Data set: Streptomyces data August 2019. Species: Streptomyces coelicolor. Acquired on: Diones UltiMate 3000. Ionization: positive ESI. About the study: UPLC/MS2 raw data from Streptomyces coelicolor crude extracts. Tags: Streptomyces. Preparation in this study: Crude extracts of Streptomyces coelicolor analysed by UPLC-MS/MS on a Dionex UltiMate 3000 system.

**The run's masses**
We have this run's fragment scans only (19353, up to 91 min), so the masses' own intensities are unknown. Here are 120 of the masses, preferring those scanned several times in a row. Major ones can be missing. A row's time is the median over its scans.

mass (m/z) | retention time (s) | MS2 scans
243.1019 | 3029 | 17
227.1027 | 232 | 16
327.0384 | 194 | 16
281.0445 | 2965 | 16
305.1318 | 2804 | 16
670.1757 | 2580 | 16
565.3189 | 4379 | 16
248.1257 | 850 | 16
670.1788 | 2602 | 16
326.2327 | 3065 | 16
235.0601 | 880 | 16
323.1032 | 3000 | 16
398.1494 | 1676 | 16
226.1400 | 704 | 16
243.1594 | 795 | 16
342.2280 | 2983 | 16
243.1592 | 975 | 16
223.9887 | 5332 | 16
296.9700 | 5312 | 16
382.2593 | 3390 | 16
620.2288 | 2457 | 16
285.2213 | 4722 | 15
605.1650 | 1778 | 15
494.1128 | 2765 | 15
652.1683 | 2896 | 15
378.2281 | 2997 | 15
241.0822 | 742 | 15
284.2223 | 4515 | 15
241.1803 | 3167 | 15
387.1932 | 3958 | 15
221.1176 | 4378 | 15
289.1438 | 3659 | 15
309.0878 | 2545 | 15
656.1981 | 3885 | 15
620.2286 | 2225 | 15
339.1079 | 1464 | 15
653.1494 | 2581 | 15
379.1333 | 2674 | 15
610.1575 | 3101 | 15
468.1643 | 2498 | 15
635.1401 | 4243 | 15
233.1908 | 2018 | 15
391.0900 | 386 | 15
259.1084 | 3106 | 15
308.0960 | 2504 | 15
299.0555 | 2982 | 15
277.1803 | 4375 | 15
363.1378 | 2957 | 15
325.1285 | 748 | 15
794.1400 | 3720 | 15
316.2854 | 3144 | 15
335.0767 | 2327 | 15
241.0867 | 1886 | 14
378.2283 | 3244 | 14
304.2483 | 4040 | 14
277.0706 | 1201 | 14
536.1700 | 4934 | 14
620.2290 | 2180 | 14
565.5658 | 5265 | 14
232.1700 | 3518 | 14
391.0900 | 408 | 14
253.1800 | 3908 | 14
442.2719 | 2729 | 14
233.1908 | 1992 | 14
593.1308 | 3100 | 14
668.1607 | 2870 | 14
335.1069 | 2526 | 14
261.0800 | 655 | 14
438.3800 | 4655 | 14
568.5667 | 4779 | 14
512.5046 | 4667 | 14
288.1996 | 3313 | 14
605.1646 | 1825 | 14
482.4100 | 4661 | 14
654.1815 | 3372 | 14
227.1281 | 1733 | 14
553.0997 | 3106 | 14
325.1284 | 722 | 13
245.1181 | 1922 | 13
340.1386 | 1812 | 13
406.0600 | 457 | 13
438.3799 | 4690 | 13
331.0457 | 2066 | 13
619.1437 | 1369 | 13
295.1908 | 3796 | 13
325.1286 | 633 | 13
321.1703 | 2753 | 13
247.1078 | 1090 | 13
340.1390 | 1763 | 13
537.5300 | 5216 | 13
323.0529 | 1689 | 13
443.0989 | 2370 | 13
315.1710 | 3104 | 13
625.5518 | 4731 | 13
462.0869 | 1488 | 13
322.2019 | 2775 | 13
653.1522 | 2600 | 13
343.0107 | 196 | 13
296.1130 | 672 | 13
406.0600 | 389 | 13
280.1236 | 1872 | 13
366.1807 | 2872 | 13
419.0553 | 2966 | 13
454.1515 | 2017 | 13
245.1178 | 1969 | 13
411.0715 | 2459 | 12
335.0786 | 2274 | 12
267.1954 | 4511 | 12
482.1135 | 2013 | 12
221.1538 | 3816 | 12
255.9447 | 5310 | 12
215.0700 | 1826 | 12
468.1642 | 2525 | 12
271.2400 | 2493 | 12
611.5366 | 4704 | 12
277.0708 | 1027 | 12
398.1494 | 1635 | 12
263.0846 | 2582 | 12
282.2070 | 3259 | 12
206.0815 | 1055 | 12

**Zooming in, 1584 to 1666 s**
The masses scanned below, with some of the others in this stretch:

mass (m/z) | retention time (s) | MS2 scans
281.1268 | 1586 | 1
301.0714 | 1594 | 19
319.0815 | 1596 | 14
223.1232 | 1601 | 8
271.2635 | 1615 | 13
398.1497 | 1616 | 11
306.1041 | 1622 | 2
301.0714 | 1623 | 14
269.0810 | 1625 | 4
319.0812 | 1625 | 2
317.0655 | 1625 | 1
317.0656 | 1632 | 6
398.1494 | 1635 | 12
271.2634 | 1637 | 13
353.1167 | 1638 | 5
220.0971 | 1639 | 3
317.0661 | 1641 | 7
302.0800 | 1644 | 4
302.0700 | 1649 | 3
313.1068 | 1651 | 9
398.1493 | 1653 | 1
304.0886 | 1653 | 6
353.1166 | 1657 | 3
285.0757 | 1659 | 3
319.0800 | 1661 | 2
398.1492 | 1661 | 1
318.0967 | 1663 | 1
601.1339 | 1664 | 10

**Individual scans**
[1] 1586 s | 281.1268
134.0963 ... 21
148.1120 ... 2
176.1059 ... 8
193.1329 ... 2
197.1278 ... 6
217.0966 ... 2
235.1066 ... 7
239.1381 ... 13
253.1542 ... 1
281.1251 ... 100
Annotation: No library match. No confident formula. Small ions: 148.1120 C10H14N+, 134.0963 C9H12N+.

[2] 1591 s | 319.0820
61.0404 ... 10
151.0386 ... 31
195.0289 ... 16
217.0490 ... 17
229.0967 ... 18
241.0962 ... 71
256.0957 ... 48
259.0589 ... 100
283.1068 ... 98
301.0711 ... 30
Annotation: [M+H]+ of C16H14O7; best candidate, uncertain: Octoketide 4b, Cc1cc(O)cc2c1C(=O)CC(O)(Cc1cc(=O)cc(O)o1)O2. Some main peaks are unassigned, so the spectrum may be mixed.

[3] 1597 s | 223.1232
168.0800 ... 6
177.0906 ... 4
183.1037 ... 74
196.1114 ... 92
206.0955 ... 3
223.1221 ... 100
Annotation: Ion C15H15N2+, likely [M+H]+ of C15H14N2; structure open.
Peaks: 223.1221 C15H15N2+ precursor; 196.1114 C14H14N+ loss of HCN; 183.1037 C13H13N+•; 168.0800 C12H10N+ loss of C3H5N

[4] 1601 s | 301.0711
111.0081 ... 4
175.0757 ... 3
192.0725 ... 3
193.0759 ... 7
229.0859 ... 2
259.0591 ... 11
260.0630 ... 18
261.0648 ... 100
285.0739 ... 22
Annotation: Likely metal adduct ion.

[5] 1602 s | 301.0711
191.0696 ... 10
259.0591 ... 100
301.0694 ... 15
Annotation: Ion formula C16H13O6+; adduct and structure open. This scan alone may not settle the call.
Peaks: 301.0694 C16H13O6+ precursor; 259.0591 C14H11O5+ loss of C2H2O

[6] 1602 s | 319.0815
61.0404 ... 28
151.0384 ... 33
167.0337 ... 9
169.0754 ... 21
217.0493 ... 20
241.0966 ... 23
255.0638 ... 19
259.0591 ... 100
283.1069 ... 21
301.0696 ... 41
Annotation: [M+H]+ of C16H14O7; best candidate, uncertain: Octoketide 4b, Cc1cc(O)cc2c1C(=O)CC(O)(Cc1cc(=O)cc(O)o1)O2.
Peaks: 301.0696 C16H13O6+ loss of H2O; 259.0591 C14H11O5+ loss of C2H4O2; 255.0638 C15H11O4+ loss of CH2O2 + H2O; 217.0493 C12H9O4+ loss of C4H6O3; 167.0337 C8H7O4+ loss of C8H8O3; 151.0384 C8H7O3+ loss of C8H8O4
Structure candidates for C16H14O7 [M+H]+, most likely first: Octoketide 4b, Cc1cc(O)cc2c1C(=O)CC(O)(Cc1cc(=O)cc(O)o1)O2: 0.69; CC1(O)CC(=O)c2c(Cc3cc(=O)cc(O)o3)cc(O)cc2O1: 0.04; other: 0.27

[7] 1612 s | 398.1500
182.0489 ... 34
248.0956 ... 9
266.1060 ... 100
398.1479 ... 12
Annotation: [M+H]+ of C16H23N5O5S, probably 2-Methylthioribosyl-trans-zeatin, CSc1nc(NCC=C(C)CO)c2ncn(C3OC(CO)C(O)C3O)c2n1.
Peaks: 398.1479 C16H24N5O5S+ precursor; 266.1060 C11H16N5OS+ (*n1cnc2c(NCC=C(C)CO)nc(SC)nc21)
Structure candidates for C16H23N5O5S [M+H]+, most likely first: 2-Methylthioribosyl-trans-zeatin, CSc1nc(NCC=C(C)CO)c2ncn(C3OC(CO)C(O)C3O)c2n1: 0.71; other: 0.29

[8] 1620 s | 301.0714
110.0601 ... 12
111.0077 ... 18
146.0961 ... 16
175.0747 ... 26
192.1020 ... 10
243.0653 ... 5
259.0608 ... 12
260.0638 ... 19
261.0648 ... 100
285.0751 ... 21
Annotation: Likely metal adduct ion.

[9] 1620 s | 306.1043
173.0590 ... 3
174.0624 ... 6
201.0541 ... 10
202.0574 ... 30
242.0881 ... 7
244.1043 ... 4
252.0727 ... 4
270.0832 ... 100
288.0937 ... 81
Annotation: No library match. Candidate ion formulas, none certain: C15H14F2N3O2+ 0.14. Precursor loses H2O to 288.0937, 2 H2O to 270.0832.

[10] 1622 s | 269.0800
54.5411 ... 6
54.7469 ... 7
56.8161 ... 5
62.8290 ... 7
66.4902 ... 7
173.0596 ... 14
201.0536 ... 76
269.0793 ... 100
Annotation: Ion C16H13O4+, likely [M+H]+ of C16H12O4; structure open.
Peaks: 269.0793 C16H13O4+ precursor; 201.0536 C12H9O3+ loss of C4H4O; 173.0596 C11H9O2+ loss of C5H4O2

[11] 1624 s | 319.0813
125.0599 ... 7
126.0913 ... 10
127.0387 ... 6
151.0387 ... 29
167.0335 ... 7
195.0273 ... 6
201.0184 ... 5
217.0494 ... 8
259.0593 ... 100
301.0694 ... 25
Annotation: Level 3: C16H14O7 | [M+H]+ | Octoketide 4b or isomer | Cc1cc(O)cc2c1C(=O)CC(O)(Cc1cc(=O)cc(O)o1)O2.
Peaks: 301.0694 C16H13O6+ loss of H2O; 259.0593 C14H11O5+ loss of C2H4O2; 217.0494 C12H9O4+ loss of C4H6O3; 151.0387 C8H7O3+ loss of C8H8O4; 127.0387 C6H7O3+ loss of C10H8O4; 125.0599 C7H9O2+ loss of C9H6O5

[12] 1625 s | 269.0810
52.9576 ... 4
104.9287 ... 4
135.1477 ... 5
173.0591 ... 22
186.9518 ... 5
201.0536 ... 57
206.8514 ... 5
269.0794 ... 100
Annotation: Ion formula C16H13O4+; adduct and structure open.
Peaks: 269.0794 C16H13O4+ precursor; 201.0536 C12H9O3+ loss of C4H4O; 173.0591 C11H9O2+ loss of C5H4O2
Structure candidates for C16H12O4 [M+H]+, most likely first: 3-(furan-2-carbonyl)-2,6-dimethylchromen-4-one, Cc1ccc2oc(C)c(C(=O)c3ccco3)c(=O)c2c1: 0.12; 1-(furan-2-yl)-3-[5-(furan-2-yl)furan-3-yl]but-2-en-1-one, CC(=CC(=O)c1ccco1)c1coc(-c2ccco2)c1: 0.03; 2,3-dihydroxy-6-phenyl-4-prop-2-ynoxybenzaldehyde, C#CCOc1cc(-c2ccccc2)c(C=O)c(O)c1O: 0.03; other: 0.82

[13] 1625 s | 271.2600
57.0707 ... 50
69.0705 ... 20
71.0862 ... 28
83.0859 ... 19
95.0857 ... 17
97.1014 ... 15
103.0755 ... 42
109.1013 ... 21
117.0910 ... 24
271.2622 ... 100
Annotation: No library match. No confident formula. Small ions: 71.0862 C5H11+, 69.0705 C5H9+, 57.0707 C4H9+.

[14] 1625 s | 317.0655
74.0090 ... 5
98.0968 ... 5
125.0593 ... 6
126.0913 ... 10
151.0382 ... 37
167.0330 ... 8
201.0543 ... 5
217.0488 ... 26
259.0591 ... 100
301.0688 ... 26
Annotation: Ion formula C16H13O7+; adduct and structure open.
Peaks: 259.0591 C14H11O5+ loss of C2H2O2; 217.0488 C12H9O4+ loss of C4H4O3; 201.0543 C12H9O3+ loss of C4H4O4; 167.0330 C8H7O4+ loss of C8H6O3; 151.0382 C8H7O3+ loss of C8H6O4

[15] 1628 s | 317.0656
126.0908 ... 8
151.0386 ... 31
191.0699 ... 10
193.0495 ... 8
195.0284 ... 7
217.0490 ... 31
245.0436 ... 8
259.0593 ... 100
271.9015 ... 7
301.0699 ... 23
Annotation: Ion formula C16H13O7+; adduct and structure open.
Peaks: 259.0593 C14H11O5+ loss of C2H2O2; 245.0436 C13H9O5+ loss of C3H4O2; 217.0490 C12H9O4+ loss of C4H4O3; 195.0284 C9H7O5+ loss of C7H6O2; 193.0495 C10H9O4+ loss of C6H4O3; 151.0386 C8H7O3+ loss of C8H6O4

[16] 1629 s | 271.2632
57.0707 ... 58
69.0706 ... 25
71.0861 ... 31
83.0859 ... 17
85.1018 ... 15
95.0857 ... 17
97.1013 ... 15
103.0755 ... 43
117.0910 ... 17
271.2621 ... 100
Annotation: Ion C17H35O2+, likely [M+H]+ of C17H34O2; structure open. Class: Fatty Acyls.
Peaks: 271.2621 C17H35O2+ precursor; 117.0910 C6H13O2+ loss of C11H22; 103.0755 C5H11O2+ loss of C12H24; 97.1013 C7H13+ loss of C10H22O2; 95.0857 C7H11+; 85.1018 C6H13+ loss of C11H22O2; 83.0859 C6H11+ loss of C11H24O2; 71.0861 C5H11+; 69.0706 C5H9+; 57.0707 C4H9+
Structure candidates for C17H34O2 [M+H]+, most likely first: Methyl hexadecanoate, CCCCCCCCCCCCCCCC(=O)OC: 0.38; other: 0.62

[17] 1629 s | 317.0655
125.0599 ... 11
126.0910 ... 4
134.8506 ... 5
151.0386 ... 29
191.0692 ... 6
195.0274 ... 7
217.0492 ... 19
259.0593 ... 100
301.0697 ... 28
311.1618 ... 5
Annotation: Ion formula C16H13O7+; adduct and structure open.
Peaks: 259.0593 C14H11O5+ loss of C2H2O2; 217.0492 C12H9O4+ loss of C4H4O3; 195.0274 C9H7O5+ loss of C7H6O2; 151.0386 C8H7O3+ loss of C8H6O4

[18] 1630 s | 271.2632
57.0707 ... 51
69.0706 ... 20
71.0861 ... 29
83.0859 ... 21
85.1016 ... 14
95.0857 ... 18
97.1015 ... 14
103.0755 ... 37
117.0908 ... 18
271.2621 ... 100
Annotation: Ion C17H35O2+, likely [M+H]+ of C17H34O2; structure open. Class: Fatty Acyls.
Peaks: 271.2621 C17H35O2+ precursor; 117.0908 C6H13O2+ loss of C11H22; 103.0755 C5H11O2+ loss of C12H24; 97.1015 C7H13+ loss of C10H22O2; 95.0857 C7H11+; 85.1016 C6H13+ loss of C11H22O2; 83.0859 C6H11+ loss of C11H24O2; 71.0861 C5H11+; 69.0706 C5H9+; 57.0707 C4H9+
Structure candidates for C17H34O2 [M+H]+, most likely first: Methyl hexadecanoate, CCCCCCCCCCCCCCCC(=O)OC: 0.37; other: 0.63

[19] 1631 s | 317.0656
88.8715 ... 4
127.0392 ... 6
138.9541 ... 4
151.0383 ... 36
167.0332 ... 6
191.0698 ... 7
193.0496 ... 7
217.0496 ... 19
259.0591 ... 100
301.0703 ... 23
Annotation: Ion formula C16H13O7+; adduct and structure open.
Peaks: 259.0591 C14H11O5+ loss of C2H2O2; 217.0496 C12H9O4+ loss of C4H4O3; 193.0496 C10H9O4+ loss of C6H4O3; 167.0332 C8H7O4+ loss of C8H6O3; 151.0383 C8H7O3+ loss of C8H6O4; 127.0392 C6H7O3+ loss of C10H6O4

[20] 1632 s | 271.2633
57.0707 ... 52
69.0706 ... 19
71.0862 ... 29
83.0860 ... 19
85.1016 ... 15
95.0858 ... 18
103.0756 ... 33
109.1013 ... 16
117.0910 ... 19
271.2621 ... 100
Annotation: Ion C17H35O2+, likely [M+H]+ of C17H34O2; structure open.
Peaks: 271.2621 C17H35O2+ precursor; 117.0910 C6H13O2+ loss of C11H22; 109.1013 C8H13+; 103.0756 C5H11O2+ loss of C12H24; 95.0858 C7H11+; 85.1016 C6H13+ loss of C11H22O2; 83.0860 C6H11+ loss of C11H24O2; 71.0862 C5H11+; 69.0706 C5H9+; 57.0707 C4H9+
Structure candidates for C17H34O2 [M+H]+, most likely first: Methyl hexadecanoate, CCCCCCCCCCCCCCCC(=O)OC: 0.38; other: 0.62

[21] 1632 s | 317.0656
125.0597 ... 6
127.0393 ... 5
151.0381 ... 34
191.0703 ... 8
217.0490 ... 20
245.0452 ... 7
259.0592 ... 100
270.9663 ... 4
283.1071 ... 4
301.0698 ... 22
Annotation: Ion formula C16H13O7+; adduct and structure open.
Peaks: 259.0592 C14H11O5+ loss of C2H2O2; 245.0452 C13H9O5+ loss of C3H4O2; 217.0490 C12H9O4+ loss of C4H4O3; 151.0381 C8H7O3+ loss of C8H6O4; 127.0393 C6H7O3+ loss of C10H6O4

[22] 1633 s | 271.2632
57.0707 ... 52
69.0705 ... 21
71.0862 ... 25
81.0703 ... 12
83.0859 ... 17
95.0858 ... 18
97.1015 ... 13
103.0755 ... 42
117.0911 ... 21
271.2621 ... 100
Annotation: Ion C17H35O2+, likely [M+H]+ of C17H34O2; structure open.
Peaks: 271.2621 C17H35O2+ precursor; 117.0911 C6H13O2+ loss of C11H22; 103.0755 C5H11O2+ loss of C12H24; 97.1015 C7H13+ loss of C10H22O2; 95.0858 C7H11+; 83.0859 C6H11+ loss of C11H24O2; 81.0703 C6H9+; 71.0862 C5H11+; 69.0705 C5H9+; 57.0707 C4H9+
Structure candidates for C17H34O2 [M+H]+, most likely first: Methyl hexadecanoate, CCCCCCCCCCCCCCCC(=O)OC: 0.38; other: 0.62

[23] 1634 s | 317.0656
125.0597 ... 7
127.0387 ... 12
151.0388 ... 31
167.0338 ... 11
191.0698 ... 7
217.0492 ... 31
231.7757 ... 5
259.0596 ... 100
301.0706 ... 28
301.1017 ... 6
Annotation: Ion formula C16H13O7+; adduct and structure open.
Peaks: 259.0596 C14H11O5+ loss of C2H2O2; 217.0492 C12H9O4+ loss of C4H4O3; 167.0338 C8H7O4+ loss of C8H6O3; 151.0388 C8H7O3+ loss of C8H6O4; 127.0387 C6H7O3+ loss of C10H6O4

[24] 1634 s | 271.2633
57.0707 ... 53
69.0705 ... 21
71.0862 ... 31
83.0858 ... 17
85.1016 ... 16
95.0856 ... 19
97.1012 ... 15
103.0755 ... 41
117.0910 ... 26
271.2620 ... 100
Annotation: Ion C17H35O2+, likely [M+H]+ of C17H34O2; structure open.
Peaks: 271.2620 C17H35O2+ precursor; 117.0910 C6H13O2+ loss of C11H22; 103.0755 C5H11O2+ loss of C12H24; 97.1012 C7H13+ loss of C10H22O2; 95.0856 C7H11+; 85.1016 C6H13+ loss of C11H22O2; 83.0858 C6H11+ loss of C11H24O2; 71.0862 C5H11+; 69.0705 C5H9+; 57.0707 C4H9+
Structure candidates for C17H34O2 [M+H]+, most likely first: Methyl hexadecanoate, CCCCCCCCCCCCCCCC(=O)OC: 0.38; other: 0.62

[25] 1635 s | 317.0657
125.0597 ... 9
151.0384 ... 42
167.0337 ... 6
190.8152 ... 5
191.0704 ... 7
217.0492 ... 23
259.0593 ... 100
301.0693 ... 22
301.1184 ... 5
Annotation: Ion formula C16H13O7+; adduct and structure open.
Peaks: 259.0593 C14H11O5+ loss of C2H2O2; 217.0492 C12H9O4+ loss of C4H4O3; 167.0337 C8H7O4+ loss of C8H6O3; 151.0384 C8H7O3+ loss of C8H6O4

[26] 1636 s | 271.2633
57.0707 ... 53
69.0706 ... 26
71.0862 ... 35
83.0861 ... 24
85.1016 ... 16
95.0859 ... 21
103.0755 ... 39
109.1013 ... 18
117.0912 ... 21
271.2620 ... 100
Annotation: Ion C17H35O2+, likely [M+H]+ of C17H34O2; structure open.
Peaks: 271.2620 C17H35O2+ precursor; 117.0912 C6H13O2+ loss of C11H22; 109.1013 C8H13+; 103.0755 C5H11O2+ loss of C12H24; 95.0859 C7H11+; 85.1016 C6H13+ loss of C11H22O2; 83.0861 C6H11+ loss of C11H24O2; 71.0862 C5H11+; 69.0706 C5H9+; 57.0707 C4H9+
Structure candidates for C17H34O2 [M+H]+, most likely first: Methyl hexadecanoate, CCCCCCCCCCCCCCCC(=O)OC: 0.38; other: 0.62

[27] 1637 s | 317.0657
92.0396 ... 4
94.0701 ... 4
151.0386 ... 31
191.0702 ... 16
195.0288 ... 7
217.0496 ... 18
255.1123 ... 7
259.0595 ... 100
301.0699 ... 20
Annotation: Ion formula C16H13O7+; adduct and structure open.
Peaks: 259.0595 C14H11O5+ loss of C2H2O2; 217.0496 C12H9O4+ loss of C4H4O3; 195.0288 C9H7O5+ loss of C7H6O2; 151.0386 C8H7O3+ loss of C8H6O4

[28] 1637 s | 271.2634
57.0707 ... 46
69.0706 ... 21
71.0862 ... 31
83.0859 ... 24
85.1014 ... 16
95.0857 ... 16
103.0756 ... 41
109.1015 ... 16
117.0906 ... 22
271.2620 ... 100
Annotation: Ion C17H35O2+, likely [M+H]+ of C17H34O2; structure open. Class: Fatty Acyls.
Peaks: 271.2620 C17H35O2+ precursor; 117.0906 C6H13O2+ loss of C11H22; 109.1015 C8H13+; 103.0756 C5H11O2+ loss of C12H24; 95.0857 C7H11+; 85.1014 C6H13+ loss of C11H22O2; 83.0859 C6H11+ loss of C11H24O2; 71.0862 C5H11+; 69.0706 C5H9+; 57.0707 C4H9+
Structure candidates for C17H34O2 [M+H]+, most likely first: Methyl hexadecanoate, CCCCCCCCCCCCCCCC(=O)OC: 0.38; other: 0.62

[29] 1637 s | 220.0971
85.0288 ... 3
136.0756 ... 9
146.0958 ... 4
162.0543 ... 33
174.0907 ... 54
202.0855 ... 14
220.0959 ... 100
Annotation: Ion formula C12H14NO3+; adduct and structure open.
Peaks: 220.0959 C12H14NO3+ precursor; 202.0855 C12H12NO2+ loss of H2O; 174.0907 C11H12NO+ loss of CH2O2; 162.0543 C9H8NO2+ loss of C3H6O; 146.0958 C10H12N+ loss of C2H2O3; 136.0756 C8H10NO+ loss of C4H4O2; 85.0288 C4H5O2+ loss of C8H9NO

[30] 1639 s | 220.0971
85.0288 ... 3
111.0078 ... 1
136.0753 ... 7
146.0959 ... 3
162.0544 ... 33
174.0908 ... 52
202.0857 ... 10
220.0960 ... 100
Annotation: Ion formula C12H14NO3+; adduct and structure open.
Peaks: 220.0960 C12H14NO3+ precursor; 202.0857 C12H12NO2+ loss of H2O; 174.0908 C11H12NO+ loss of CH2O2; 162.0544 C9H8NO2+ loss of C3H6O; 146.0959 C10H12N+ loss of C2H2O3; 136.0753 C8H10NO+ loss of C4H4O2; 85.0288 C4H5O2+ loss of C8H9NO

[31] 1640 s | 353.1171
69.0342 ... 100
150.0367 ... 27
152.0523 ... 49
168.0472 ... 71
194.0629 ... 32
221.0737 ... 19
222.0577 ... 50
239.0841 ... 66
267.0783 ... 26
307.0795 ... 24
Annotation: Ion C16H21N2O5S+, likely [M+H]+ of C16H20N2O5S; structure open.
Peaks: 267.0783 C12H15N2O3S+ loss of C4H6O2; 239.0841 C11H15N2O2S+ loss of C5H6O3; 222.0577 C11H12NO2S+ loss of C5H9NO3; 221.0737 C11H13N2OS+ loss of C5H8O4; 194.0629 C10H12NOS+ loss of C6H9NO4; 168.0472 C8H10NOS+ loss of C8H11NO4; 152.0523 C8H10NS+; 150.0367 C8H8NS+; 69.0342 C4H5O+

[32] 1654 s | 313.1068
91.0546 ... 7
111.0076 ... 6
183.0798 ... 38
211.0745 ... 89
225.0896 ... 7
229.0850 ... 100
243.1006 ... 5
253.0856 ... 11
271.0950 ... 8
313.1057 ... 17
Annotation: Ion C18H17O5+, likely [M+H]+ of C18H16O5; structure open.
Peaks: 313.1057 C18H17O5+ precursor; 271.0950 C16H15O4+ loss of C2H2O; 253.0856 C16H13O3+ loss of C2H4O2; 243.1006 C15H15O3+ loss of C3H2O2; 229.0850 C14H13O3+ loss of C4H4O2; 225.0896 C15H13O2+ loss of C3H4O3; 211.0745 C14H11O2+ loss of C4H6O3; 183.0798 C13H11O+ loss of C5H6O4; 111.0076 C5H3O3+; 91.0546 C7H7+

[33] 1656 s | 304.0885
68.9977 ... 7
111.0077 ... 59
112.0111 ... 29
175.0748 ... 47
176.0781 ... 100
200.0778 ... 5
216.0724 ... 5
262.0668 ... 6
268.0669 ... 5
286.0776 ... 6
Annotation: Tentative composition C16H15O6+. What was isolated is the M+1 isotope of that ion.

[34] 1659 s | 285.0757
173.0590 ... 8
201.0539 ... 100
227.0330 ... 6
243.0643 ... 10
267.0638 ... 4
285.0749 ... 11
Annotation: Ion formula C16H13O5+; adduct and structure open. Possibly formed in the source.
Peaks: 285.0749 C16H13O5+ precursor; 267.0638 C16H11O4+ loss of H2O; 243.0643 C14H11O4+ loss of C2H2O; 227.0330 C13H7O4+ loss of C3H6O; 201.0539 C12H9O3+ loss of C4H4O2; 173.0590 C11H9O2+ loss of C5H4O3

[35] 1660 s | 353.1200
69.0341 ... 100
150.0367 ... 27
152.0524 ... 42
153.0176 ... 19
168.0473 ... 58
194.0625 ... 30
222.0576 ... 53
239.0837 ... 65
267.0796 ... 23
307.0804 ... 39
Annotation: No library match. No confident formula. Small ions: 69.0341 C4H5O+.

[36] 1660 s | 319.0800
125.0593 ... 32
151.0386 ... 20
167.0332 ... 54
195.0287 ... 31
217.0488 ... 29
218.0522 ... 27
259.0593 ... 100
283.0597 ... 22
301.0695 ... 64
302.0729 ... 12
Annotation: Tentatively Octoketide 4b, Cc1cc(O)cc2c1C(=O)CC(O)(Cc1cc(=O)cc(O)o1)O2 or a related isomer (C16H14O7, [M+H]+).
Peaks: 301.0695 C16H13O6+ loss of H2O; 283.0597 C16H11O5+ loss of 2 H2O; 259.0593 C14H11O5+ loss of C2H4O2; 217.0488 C12H9O4+ loss of C4H6O3; 195.0287 C9H7O5+ loss of C7H8O2; 167.0332 C8H7O4+ loss of C8H8O3; 151.0386 C8H7O3+ loss of C8H8O4; 125.0593 C7H9O2+ loss of C9H6O5
Structure candidates for C16H14O7 [M+H]+, most likely first: Octoketide 4b, Cc1cc(O)cc2c1C(=O)CC(O)(Cc1cc(=O)cc(O)o1)O2: 0.17; other: 0.83

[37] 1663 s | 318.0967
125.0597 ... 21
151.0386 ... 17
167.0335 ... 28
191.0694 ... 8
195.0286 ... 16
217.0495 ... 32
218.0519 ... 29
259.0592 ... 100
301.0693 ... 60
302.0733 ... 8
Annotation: Ion C16H16NO6+, likely [M+NH4]+ of C16H12O6; structure open.
Peaks: 301.0693 C16H13O6+ loss of NH3; 259.0592 C14H11O5+ loss of C2H5NO; 217.0495 C12H9O4+ loss of C4H7NO2; 195.0286 C9H7O5+ loss of C7H9NO; 191.0694 C11H11O3+ loss of C5H5NO3; 167.0335 C8H7O4+ loss of C8H9NO2; 151.0386 C8H7O3+ loss of C8H9NO3; 125.0597 C7H9O2+ loss of C9H7NO4
Structure candidates for C16H12O6 [M+NH4]+, most likely first: AnhydroSEK4b, Cc1cc(O)cc2oc(Cc3cc(O)cc(=O)o3)cc(=O)c12: 0.19; Cc1cc(O)cc2c1C(=O)Oc1ccc(C(=O)O)c(C)c1O2 (in silico): 0.03; other: 0.78

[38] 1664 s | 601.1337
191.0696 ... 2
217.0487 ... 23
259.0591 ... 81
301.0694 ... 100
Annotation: Appears at about the same time as scan 37, and together they fit one molecule, C16H12O6, as [M+NH4]+ there and [2M+H]+ here. So this ion is probably C32H25O12+.
Peaks: 301.0694 C16H13O6+; 259.0591 C14H11O5+; 217.0487 C12H9O4+

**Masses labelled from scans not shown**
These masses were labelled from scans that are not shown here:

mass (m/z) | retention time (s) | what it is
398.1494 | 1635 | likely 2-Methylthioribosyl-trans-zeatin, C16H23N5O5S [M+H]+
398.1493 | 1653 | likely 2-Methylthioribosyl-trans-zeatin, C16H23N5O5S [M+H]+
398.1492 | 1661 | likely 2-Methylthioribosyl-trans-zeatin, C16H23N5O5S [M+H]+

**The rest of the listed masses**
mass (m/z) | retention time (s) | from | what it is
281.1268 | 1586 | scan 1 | no label
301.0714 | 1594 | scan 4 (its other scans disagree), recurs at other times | probably a metal adduct ion (perhaps background, or a peak's tail)
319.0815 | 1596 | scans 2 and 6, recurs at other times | tentatively Octoketide 4b, C16H14O7 [M+H]+ (the spectrum may be mixed) (perhaps background, or a peak's tail)
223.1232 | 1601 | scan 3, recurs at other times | probably C15H14N2 [M+H]+ (perhaps background, or a peak's tail)
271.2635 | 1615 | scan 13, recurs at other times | no label (perhaps background, or a peak's tail)
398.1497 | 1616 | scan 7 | likely 2-Methylthioribosyl-trans-zeatin, C16H23N5O5S [M+H]+
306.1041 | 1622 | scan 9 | no label
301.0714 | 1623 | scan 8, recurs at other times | probably a metal adduct ion (perhaps background, or a peak's tail)
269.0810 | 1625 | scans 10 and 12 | probably C16H12O4 [M+H]+
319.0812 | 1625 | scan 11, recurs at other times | tentatively Octoketide 4b or an isomer, C16H14O7 [M+H]+ (perhaps background, or a peak's tail)
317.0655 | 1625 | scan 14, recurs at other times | C16H13O7+ (perhaps background, or a peak's tail)
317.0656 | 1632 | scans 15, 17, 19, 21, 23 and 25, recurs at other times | C16H13O7+ (perhaps background, or a peak's tail)
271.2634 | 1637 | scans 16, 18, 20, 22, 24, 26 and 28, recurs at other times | probably C17H34O2 [M+H]+ (perhaps background, or a peak's tail)
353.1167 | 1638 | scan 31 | probably C16H20N2O5S [M+H]+
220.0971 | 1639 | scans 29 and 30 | C12H14NO3+
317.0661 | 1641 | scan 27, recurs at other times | C16H13O7+ (perhaps background, or a peak's tail)
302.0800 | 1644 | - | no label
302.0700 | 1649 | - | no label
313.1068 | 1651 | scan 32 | probably C18H16O5 [M+H]+
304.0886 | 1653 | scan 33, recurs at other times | perhaps an isotope peak of C16H15O6+ (perhaps background, or a peak's tail)
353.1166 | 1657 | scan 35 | no label
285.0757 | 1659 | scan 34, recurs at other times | C16H13O5+ (perhaps background, or a peak's tail)
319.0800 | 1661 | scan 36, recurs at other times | tentatively Octoketide 4b or an isomer, C16H14O7 [M+H]+ (perhaps background, or a peak's tail)
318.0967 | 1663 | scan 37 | probably C16H12O6 [M+NH4]+
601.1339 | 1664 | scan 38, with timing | probably [2M+H]+ of the molecule that gives 318.0967 (C16H12O6)

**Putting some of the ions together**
- At 1663 s, 2 masses probably come from one molecule, C16H12O6: 318.0967 [M+NH4]+ and 601.1339 [2M+H]+.